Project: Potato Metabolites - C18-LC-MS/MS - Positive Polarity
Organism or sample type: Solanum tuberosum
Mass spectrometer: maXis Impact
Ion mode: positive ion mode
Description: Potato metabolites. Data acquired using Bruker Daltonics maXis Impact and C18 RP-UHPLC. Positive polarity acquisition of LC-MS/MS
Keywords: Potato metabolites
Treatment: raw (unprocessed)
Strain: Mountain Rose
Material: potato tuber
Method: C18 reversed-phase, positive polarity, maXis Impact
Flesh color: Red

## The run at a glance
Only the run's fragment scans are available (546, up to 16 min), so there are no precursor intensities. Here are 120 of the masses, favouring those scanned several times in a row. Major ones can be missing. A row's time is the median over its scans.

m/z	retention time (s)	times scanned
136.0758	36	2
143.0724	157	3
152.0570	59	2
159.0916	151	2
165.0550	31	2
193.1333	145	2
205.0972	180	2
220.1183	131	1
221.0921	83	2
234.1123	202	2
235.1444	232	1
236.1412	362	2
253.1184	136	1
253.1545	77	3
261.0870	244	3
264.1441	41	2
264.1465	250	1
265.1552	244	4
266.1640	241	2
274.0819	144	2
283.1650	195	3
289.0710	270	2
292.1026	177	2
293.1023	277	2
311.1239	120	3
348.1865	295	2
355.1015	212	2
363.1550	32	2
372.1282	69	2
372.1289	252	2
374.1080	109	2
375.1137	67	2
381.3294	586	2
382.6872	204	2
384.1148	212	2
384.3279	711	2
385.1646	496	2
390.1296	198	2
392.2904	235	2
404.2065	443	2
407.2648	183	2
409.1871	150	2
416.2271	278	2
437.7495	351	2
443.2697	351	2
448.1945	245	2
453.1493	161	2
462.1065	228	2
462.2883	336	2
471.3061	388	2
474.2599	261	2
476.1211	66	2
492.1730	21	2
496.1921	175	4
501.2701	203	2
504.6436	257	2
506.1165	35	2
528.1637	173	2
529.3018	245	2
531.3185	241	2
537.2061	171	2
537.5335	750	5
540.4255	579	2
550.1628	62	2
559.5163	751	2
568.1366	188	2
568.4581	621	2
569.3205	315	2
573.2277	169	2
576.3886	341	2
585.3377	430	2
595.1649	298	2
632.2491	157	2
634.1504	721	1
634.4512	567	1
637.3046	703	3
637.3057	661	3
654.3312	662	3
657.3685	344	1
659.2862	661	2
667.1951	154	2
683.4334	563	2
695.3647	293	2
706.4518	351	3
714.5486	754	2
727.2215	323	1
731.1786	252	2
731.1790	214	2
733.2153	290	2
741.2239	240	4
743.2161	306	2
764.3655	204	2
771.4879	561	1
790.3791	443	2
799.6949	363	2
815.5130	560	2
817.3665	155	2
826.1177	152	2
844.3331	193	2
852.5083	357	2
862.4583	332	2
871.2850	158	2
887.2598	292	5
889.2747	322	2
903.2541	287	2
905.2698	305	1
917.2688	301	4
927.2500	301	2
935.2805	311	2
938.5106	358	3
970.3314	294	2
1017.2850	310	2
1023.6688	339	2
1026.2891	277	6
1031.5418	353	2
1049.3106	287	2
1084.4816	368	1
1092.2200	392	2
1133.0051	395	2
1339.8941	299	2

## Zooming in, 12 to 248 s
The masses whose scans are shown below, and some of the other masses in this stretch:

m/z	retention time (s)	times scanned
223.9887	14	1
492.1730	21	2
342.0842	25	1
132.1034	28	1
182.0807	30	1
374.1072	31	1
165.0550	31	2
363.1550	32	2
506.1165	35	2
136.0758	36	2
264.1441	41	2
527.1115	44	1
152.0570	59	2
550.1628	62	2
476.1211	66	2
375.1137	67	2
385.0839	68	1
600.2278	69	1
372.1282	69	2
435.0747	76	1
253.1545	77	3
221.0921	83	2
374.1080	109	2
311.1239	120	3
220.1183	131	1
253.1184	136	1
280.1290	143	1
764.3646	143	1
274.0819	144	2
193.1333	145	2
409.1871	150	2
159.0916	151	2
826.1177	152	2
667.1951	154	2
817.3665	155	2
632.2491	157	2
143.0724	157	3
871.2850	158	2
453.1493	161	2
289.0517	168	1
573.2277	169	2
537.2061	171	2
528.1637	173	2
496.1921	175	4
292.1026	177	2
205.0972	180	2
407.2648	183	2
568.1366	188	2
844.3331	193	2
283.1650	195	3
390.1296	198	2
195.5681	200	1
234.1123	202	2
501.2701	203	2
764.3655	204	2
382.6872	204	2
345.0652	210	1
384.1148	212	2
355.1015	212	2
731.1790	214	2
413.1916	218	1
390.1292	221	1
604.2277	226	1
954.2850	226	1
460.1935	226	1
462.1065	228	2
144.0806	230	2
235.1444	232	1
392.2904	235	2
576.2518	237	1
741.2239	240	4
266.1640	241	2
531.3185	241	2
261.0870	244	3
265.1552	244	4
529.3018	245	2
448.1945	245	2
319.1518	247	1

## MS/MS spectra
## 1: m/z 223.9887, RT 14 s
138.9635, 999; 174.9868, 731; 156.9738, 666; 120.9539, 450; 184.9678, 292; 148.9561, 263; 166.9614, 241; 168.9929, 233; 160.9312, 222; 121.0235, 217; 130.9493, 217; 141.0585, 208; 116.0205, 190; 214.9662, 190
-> Reads as inorganic or metal-containing ion.

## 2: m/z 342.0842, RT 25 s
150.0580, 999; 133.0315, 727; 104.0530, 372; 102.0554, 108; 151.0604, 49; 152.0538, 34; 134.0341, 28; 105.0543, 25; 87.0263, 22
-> C11H20NO9S+; most likely C11H19NO9S as [M+H]+. No structure assigned. Class: Carboxylic acids and derivatives.

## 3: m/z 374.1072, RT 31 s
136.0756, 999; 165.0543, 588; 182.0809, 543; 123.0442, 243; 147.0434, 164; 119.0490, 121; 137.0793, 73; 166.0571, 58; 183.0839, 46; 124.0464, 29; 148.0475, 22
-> Fragments with one fitting formula: 123.0442 C7H7O2+.

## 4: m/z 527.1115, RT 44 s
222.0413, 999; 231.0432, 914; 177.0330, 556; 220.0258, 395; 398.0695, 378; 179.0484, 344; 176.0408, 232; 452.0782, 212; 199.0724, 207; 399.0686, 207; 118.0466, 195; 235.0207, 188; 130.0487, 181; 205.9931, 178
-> Neutral losses: C2H5NO2 to 452.0782, C5H7NO3 to 398.0695.

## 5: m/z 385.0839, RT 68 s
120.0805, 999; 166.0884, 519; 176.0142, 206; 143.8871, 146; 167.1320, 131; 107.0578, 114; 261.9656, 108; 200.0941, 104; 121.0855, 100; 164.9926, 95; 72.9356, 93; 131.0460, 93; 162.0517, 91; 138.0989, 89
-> Fragments with one fitting formula: 120.0805 C8H10N+. Commonly read as 120.0805 (phenylalanine immonium), though other structures fit.

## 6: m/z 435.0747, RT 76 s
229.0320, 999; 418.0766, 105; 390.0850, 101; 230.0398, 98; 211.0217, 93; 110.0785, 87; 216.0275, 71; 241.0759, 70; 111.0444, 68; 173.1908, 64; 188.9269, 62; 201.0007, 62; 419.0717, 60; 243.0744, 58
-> Fragments with one fitting formula: 173.1908 C11H25O+, 111.0444 C6H7O2+.

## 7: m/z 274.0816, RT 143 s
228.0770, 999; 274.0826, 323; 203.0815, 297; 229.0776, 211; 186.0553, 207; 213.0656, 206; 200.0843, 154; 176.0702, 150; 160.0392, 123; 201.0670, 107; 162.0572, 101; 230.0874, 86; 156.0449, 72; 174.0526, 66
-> C13H12N3O4+; most likely C13H11N3O4 as [M+H]+. No structure assigned.

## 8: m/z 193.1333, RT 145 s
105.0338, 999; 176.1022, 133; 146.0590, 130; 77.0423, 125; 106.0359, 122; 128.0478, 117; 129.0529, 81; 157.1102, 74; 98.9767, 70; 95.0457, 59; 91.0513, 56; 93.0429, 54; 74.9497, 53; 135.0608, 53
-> C11H17N2O+; most likely C11H16N2O as [M+H]+. No structure assigned. Class: Benzene and substituted derivatives.

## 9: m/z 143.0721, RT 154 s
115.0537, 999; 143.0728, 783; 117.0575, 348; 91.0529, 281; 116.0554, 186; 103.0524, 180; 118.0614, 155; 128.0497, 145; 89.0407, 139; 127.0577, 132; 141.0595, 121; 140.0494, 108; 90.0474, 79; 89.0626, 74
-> Neutral losses: 3 H2O to 89.0407. Fragments with one fitting formula: 128.0497 C9H6N+, 115.0537 C9H7+.

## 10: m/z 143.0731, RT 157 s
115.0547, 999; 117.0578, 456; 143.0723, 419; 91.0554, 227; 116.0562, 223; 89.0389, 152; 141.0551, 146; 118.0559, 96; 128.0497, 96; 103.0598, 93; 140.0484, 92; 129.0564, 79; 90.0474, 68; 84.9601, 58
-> Fragments with one fitting formula: 128.0497 C9H6N+, 115.0547 C9H7+, 89.0389 C7H5+.

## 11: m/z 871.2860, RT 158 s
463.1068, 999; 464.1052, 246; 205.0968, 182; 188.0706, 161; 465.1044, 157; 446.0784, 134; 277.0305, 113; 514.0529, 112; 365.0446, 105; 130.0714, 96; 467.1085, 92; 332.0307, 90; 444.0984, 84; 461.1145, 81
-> Not annotated.

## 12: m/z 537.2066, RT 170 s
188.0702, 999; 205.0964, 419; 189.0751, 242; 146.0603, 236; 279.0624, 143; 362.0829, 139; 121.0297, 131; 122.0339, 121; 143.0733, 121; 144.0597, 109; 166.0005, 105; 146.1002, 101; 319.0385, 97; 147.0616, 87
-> Tentative composition C25H33N2O11+.
Possible structures for C25H32N2O11 [M+H]+ (probability): O=C(CCCCCCC(=O)OC1OC(C(=O)O)C(O)C(O)C1O)NC(Cc1c[nH]c2ccccc12)C(=O)O (in silico): 0.12; not listed: 0.88

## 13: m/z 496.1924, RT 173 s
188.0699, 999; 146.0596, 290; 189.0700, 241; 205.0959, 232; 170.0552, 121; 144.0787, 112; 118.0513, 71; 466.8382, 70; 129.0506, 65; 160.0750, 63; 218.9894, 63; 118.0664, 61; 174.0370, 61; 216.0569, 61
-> C22H30N3O10+; most likely C22H29N3O10 as [M+H]+. No structure assigned. Class: Carboxylic acids and derivatives.

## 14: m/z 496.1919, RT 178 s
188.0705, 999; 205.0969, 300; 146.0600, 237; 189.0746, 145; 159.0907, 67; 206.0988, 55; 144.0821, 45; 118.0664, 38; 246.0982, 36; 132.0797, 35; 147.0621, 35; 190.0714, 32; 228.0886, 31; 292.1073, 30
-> C22H30N3O10+; most likely C22H29N3O10 as [M+H]+. No structure assigned. Class: Carboxylic acids and derivatives.

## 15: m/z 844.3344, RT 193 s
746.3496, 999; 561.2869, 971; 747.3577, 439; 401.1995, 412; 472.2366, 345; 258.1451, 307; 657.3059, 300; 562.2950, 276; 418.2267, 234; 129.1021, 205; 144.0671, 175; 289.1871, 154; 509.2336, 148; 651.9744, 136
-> [M+H]+ of C31H54N7O18P; probably CC(=O)NC1C(OP(=O)(O)O)OC(CO)C(O)C1OC(C)C(=O)NC(C)C(=O)NC(CCC(=O)NC(CCCCN)C(=O)NC(C)C(=O)NC(C)C(=O)O)C(=O)O or a near isomer.

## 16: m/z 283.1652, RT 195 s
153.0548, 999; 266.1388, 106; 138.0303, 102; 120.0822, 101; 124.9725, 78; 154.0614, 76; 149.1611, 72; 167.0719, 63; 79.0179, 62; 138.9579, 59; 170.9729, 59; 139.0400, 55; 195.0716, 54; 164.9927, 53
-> Neutral losses: NH3 to 266.1388. C14H23N2O4+; most likely C14H22N2O4 as [M+H]+. No structure assigned.

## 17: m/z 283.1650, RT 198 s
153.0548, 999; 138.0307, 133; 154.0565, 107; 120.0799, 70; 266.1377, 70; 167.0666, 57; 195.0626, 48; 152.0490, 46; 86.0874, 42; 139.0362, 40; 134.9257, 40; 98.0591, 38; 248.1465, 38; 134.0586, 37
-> C14H23N2O4+; most likely C14H22N2O4 as [M+H]+. No structure assigned.

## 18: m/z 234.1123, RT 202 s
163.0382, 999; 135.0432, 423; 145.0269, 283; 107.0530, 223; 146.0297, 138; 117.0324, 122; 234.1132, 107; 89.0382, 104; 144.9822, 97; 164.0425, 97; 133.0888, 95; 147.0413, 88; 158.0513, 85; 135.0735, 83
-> Ion formula C13H16NO3+; adduct and structure open. This scan alone may not settle the call.

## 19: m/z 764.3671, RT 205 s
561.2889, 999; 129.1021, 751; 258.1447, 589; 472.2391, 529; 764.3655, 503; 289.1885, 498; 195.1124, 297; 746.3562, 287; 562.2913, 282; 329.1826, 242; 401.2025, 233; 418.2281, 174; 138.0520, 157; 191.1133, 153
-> Neutral losses: H2O to 746.3562, C8H13NO5 to 561.2889. Tentatively CC(=O)NC1C(O)OC(CO)C(O)C1OC(C)C(=O)NC(C)C(=O)NC(CCC(=O)NC(CCCCN)C(=O)NC(C)C(=O)NC(C)C(=O)O)C(=O)O or a related isomer (C31H53N7O15, [M+H]+).

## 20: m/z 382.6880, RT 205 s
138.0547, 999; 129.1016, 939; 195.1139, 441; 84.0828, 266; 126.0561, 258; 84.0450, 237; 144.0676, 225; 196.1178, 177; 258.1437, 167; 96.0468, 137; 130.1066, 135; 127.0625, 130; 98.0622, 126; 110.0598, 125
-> Fragments with one fitting formula: 84.0450 C4H6NO+. Commonly read as 84.0450 (glutamate or glutamine fragment), though other structures fit.

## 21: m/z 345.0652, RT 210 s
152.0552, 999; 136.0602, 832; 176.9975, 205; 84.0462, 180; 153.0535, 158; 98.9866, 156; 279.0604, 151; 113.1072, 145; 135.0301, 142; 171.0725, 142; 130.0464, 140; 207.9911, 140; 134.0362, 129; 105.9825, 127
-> Fragments with one fitting formula: 113.1072 C6H13N2+.

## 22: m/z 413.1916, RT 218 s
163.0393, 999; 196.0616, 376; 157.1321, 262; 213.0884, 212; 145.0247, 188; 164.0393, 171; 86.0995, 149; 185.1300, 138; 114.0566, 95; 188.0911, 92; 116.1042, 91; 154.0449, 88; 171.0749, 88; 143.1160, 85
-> C19H29N2O8+; most likely C19H28N2O8 as [M+H]+. No structure assigned. This scan alone may not settle the call.
Possible structures for C19H28N2O8 [M+H]+ (probability): O=C(C=Cc1ccc(O)c(O)c1)NCCCCNCC(=O)C(O)C(O)C(O)CO (in silico): 0.15; not listed: 0.85

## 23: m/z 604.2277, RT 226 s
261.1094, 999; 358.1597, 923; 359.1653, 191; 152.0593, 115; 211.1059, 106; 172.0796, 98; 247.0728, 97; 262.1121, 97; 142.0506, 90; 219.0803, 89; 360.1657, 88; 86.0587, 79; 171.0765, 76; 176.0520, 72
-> Fragments with one fitting formula: 142.0506 C6H8NO3+.

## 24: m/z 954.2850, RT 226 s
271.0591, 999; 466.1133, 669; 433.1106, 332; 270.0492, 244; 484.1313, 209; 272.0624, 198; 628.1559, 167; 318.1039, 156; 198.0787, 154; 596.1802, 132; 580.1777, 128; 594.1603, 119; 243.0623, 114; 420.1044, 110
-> C42H52NO24+; most likely C21H24O12 as [2M+NH4]+. No structure assigned. Another ion of the same compound would help confirm this.

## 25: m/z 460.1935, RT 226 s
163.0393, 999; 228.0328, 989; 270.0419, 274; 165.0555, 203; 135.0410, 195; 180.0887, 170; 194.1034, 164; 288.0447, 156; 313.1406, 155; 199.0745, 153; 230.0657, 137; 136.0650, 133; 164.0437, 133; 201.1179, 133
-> Tentatively 5-methyltetrahydrofolic acid, CN1c2c(nc(N)[nH]c2=O)NCC1CNc1ccc(C(=O)NC(CCC(=O)O)C(=O)O)cc1 (C20H25N7O6, [M+H]+).
Possible structures for C20H25N7O6 [M+H]+ (probability): 5-methyltetrahydrofolic acid, CN1c2c(nc(N)[nH]c2=O)NCC1CNc1ccc(C(=O)NC(CCC(=O)O)C(=O)O)cc1: 0.58; Nc1nc2c(c(=O)[nH]1)NC(CCNc1ccc(C(=O)NC(CCC(=O)O)C(=O)O)cc1)CN2: 0.10; not listed: 0.32

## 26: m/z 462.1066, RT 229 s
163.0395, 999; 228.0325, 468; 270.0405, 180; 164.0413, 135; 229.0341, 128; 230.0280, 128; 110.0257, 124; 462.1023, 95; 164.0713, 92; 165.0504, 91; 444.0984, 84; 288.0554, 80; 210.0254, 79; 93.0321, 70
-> C18H24NO11S+; most likely C18H23NO11S as [M+H]+. No structure assigned. This scan alone may not settle the call.

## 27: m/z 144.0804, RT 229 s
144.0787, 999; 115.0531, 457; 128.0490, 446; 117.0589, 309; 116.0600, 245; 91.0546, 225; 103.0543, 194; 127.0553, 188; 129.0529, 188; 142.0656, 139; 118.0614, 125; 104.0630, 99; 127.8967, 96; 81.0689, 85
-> Fragments with one fitting formula: 142.0656 C10H8N+, 128.0490 C9H6N+, 103.0543 C8H7+, 91.0546 C7H7+. Commonly read as 91.0546 (benzyl or tropylium), though other structures fit.

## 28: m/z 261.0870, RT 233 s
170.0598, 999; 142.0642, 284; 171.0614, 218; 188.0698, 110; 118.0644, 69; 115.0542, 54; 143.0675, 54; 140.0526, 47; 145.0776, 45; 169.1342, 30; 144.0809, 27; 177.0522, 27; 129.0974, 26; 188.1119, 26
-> Tentatively O=C(O)C1Cc2c([nH]c3ccccc23)C(C(=O)O)N1 (C13H12N2O4, [M+H]+).
Possible structures for C13H12N2O4 [M+H]+ (probability): O=C(O)C1Cc2c([nH]c3ccccc23)C(C(=O)O)N1: 0.56; not listed: 0.44

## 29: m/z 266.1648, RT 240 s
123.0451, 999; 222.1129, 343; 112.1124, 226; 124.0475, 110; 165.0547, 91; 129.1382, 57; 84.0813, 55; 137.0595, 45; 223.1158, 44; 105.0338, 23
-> Fragments with one fitting formula: 129.1382 C7H17N2+, 112.1124 C7H14N+, 84.0813 C5H10N+.

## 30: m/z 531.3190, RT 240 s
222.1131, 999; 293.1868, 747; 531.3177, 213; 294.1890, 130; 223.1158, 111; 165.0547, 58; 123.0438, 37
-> [M+H]+ of C28H42N4O6, probably Kukoamine A, O=C(CCc1ccc(O)c(O)c1)NCCCNCCCCNCCCNC(=O)CCc1ccc(O)c(O)c1. Class: Phenols.
Possible structures for C28H42N4O6 [M+H]+ (probability): Kukoamine A, O=C(CCc1ccc(O)c(O)c1)NCCCNCCCCNCCCNC(=O)CCc1ccc(O)c(O)c1: 0.80; Kukoamine B, NCCCN(CCCCNCCCNC(=O)CCc1ccc(O)c(O)c1)C(=O)CCc1ccc(O)c(O)c1: 0.14; not listed: 0.06

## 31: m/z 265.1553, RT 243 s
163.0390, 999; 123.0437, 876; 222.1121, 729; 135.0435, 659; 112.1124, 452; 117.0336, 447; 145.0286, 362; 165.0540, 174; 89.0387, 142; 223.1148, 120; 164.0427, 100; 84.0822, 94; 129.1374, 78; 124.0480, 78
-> C14H21N2O3+; most likely C14H20N2O3 as [M+H]+. No structure assigned.
Possible structures for C14H20N2O3 [M+H]+ (probability): N-(5-aminopentyl)-3-(3,4-dihydroxyphenyl)prop-2-enamide, NCCCCCNC(=O)C=Cc1ccc(O)c(O)c1 (in silico): 0.15; not listed: 0.85

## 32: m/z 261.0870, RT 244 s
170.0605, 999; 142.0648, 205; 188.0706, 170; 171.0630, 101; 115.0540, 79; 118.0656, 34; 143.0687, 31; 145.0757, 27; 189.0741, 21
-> Tentatively O=C(O)C1Cc2c([nH]c3ccccc23)C(C(=O)O)N1 (C13H12N2O4, [M+H]+).
Possible structures for C13H12N2O4 [M+H]+ (probability): O=C(O)C1Cc2c([nH]c3ccccc23)C(C(=O)O)N1: 0.59; not listed: 0.41

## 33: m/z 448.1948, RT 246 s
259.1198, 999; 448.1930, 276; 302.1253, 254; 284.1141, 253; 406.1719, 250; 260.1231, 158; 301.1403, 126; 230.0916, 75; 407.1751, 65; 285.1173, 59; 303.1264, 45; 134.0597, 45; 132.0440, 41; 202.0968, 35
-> Tentatively NC1=NC2NCC(CNc3ccc(C(=O)NC(CCC(=O)O)C(=O)O)cc3)NC2C(=O)N1 (C19H25N7O6, [M+H]+). Class: Carboxylic acids and derivatives.
Possible structures for C19H25N7O6 [M+H]+ (probability): NC1=NC2NCC(CNc3ccc(C(=O)NC(CCC(=O)O)C(=O)O)cc3)NC2C(=O)N1: 0.58; not listed: 0.42

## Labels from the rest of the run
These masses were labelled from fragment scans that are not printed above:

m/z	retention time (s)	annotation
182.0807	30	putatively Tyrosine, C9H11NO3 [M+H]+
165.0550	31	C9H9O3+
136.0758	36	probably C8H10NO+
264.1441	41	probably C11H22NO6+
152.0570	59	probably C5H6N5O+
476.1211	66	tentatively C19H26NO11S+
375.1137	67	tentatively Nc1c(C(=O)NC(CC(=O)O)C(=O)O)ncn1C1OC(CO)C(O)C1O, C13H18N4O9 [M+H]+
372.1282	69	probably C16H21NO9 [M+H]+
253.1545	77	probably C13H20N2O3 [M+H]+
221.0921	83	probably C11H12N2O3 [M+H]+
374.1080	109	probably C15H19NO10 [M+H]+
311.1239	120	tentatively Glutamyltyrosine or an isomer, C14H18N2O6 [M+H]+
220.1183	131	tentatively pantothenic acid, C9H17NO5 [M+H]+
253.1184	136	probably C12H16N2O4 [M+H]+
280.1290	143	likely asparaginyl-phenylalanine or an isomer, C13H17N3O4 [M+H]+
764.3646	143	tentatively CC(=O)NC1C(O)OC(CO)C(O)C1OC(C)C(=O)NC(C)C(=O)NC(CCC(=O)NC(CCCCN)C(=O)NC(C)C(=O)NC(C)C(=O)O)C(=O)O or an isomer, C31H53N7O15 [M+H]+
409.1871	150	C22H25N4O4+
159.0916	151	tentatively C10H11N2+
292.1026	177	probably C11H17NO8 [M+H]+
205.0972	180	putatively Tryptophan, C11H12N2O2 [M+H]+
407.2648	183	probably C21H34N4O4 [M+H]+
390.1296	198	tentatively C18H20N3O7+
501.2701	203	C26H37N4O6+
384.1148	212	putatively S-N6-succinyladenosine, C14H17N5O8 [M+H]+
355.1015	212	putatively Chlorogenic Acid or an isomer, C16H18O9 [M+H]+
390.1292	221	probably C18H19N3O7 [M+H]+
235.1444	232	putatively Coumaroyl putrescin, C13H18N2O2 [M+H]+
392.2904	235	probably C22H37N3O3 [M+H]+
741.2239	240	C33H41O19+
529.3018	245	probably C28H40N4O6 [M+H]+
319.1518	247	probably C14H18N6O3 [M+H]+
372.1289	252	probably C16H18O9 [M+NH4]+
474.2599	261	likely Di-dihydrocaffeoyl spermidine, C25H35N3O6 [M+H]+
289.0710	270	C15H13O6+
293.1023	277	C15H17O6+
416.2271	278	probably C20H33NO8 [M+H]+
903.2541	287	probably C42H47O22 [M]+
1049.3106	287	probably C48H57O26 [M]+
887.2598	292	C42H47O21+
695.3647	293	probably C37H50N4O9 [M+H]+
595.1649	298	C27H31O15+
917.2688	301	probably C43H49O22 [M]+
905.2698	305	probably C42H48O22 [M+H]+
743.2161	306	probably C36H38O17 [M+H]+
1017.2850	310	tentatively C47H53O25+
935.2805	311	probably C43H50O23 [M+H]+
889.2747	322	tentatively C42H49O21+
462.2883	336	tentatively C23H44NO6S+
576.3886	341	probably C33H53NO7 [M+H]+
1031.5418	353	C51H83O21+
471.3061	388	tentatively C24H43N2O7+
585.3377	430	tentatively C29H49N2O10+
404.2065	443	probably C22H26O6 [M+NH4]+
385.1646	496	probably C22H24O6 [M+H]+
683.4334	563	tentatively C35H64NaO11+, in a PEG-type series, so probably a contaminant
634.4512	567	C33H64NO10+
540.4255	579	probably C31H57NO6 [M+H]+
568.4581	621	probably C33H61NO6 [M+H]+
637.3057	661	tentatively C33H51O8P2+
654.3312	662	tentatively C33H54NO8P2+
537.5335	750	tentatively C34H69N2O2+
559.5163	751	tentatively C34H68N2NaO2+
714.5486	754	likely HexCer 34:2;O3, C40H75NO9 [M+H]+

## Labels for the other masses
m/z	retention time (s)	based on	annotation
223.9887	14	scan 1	probably an inorganic or metal-containing ion
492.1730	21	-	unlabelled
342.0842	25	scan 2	probably C11H19NO9S [M+H]+
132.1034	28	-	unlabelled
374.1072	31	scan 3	unlabelled
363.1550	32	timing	probably [2M+H]+ of the molecule that gives 182.0807 (putatively Tyrosine)
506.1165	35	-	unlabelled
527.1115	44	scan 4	unlabelled
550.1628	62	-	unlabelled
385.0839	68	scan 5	unlabelled
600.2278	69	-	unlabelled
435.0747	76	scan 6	unlabelled
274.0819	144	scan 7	probably C13H11N3O4 [M+H]+
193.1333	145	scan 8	probably C11H16N2O [M+H]+
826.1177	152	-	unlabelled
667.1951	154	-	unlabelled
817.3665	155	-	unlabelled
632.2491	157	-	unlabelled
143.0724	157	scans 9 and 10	unlabelled
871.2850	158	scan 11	unlabelled
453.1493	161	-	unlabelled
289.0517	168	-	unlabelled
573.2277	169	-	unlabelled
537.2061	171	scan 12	tentatively C25H33N2O11+
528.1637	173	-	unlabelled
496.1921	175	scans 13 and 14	probably C22H29N3O10 [M+H]+
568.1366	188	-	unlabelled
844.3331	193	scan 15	likely CC(=O)NC1C(OP(=O)(O)O)OC(CO)C(O)C1OC(C)C(=O)NC(C)C(=O)NC(CCC(=O)NC(CCCCN)C(=O)NC(C)C(=O)NC(C)C(=O)O)C(=O)O or an isomer, C31H54N7O18P [M+H]+
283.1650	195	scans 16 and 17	probably C14H22N2O4 [M+H]+
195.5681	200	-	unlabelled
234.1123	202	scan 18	probably C13H16NO3+
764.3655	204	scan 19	tentatively CC(=O)NC1C(O)OC(CO)C(O)C1OC(C)C(=O)NC(C)C(=O)NC(CCC(=O)NC(CCCCN)C(=O)NC(C)C(=O)NC(C)C(=O)O)C(=O)O or an isomer, C31H53N7O15 [M+H]+
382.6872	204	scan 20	unlabelled
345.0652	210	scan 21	unlabelled
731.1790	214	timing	probably [2M+Na]+ of the molecule that gives 355.1015 (putatively Chlorogenic Acid or an isomer)
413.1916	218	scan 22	probably C19H28N2O8 [M+H]+
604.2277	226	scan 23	unlabelled
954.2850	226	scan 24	probably C21H24O12 [2M+NH4]+
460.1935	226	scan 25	tentatively 5-methyltetrahydrofolic acid, C20H25N7O6 [M+H]+
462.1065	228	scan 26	probably C18H23NO11S [M+H]+
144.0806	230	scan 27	unlabelled
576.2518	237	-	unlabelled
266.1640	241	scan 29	unlabelled
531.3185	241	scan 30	likely Kukoamine A, C28H42N4O6 [M+H]+
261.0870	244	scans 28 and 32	tentatively O=C(O)C1Cc2c([nH]c3ccccc23)C(C(=O)O)N1, C13H12N2O4 [M+H]+
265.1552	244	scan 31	probably C14H20N2O3 [M+H]+
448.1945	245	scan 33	tentatively NC1=NC2NCC(CNc3ccc(C(=O)NC(CCC(=O)O)C(=O)O)cc3)NC2C(=O)N1, C19H25N7O6 [M+H]+
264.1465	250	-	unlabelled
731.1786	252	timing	probably [2M+Na]+ of the molecule that gives 372.1289 (C16H18O9)
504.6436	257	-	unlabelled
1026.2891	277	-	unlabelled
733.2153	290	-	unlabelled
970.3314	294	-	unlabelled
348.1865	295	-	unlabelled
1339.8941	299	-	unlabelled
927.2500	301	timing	probably [M+Na]+ of the molecule that gives 905.2698 (C42H48O22)
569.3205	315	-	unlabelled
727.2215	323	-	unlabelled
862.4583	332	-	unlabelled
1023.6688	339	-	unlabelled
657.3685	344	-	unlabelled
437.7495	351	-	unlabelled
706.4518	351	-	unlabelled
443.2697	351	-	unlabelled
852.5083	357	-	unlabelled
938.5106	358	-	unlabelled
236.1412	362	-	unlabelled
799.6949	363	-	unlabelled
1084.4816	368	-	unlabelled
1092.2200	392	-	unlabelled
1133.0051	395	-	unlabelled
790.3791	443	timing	probably [2M+NH4]+ of the molecule that gives 404.2065 (C22H26O6)
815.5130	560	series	probably a PEG-type polymer or detergent, in a series with steps of C2H4O
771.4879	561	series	probably a PEG-type polymer or detergent, in a series with steps of C2H4O
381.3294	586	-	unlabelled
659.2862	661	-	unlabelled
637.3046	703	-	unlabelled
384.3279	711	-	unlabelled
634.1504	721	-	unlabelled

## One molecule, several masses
- At 30 s, 2 masses probably come from one molecule, putatively Tyrosine (C9H11NO3): 182.0807 [M+H]+ and 363.1550 [2M+H]+.
- At 212 s, 2 masses probably come from one molecule, putatively Chlorogenic Acid or an isomer (C16H18O9): 355.1015 [M+H]+ and 731.1790 [2M+Na]+.
- At 252 s, 2 masses probably come from one molecule, C16H18O9: 372.1289 [M+NH4]+ and 731.1786 [2M+Na]+.
- At 305 s, 2 masses probably come from one molecule, C42H48O22: 905.2698 [M+H]+ and 927.2500 [M+Na]+.
- At 443 s, 2 masses probably come from one molecule, C22H26O6: 404.2065 [M+NH4]+ and 790.3791 [2M+NH4]+.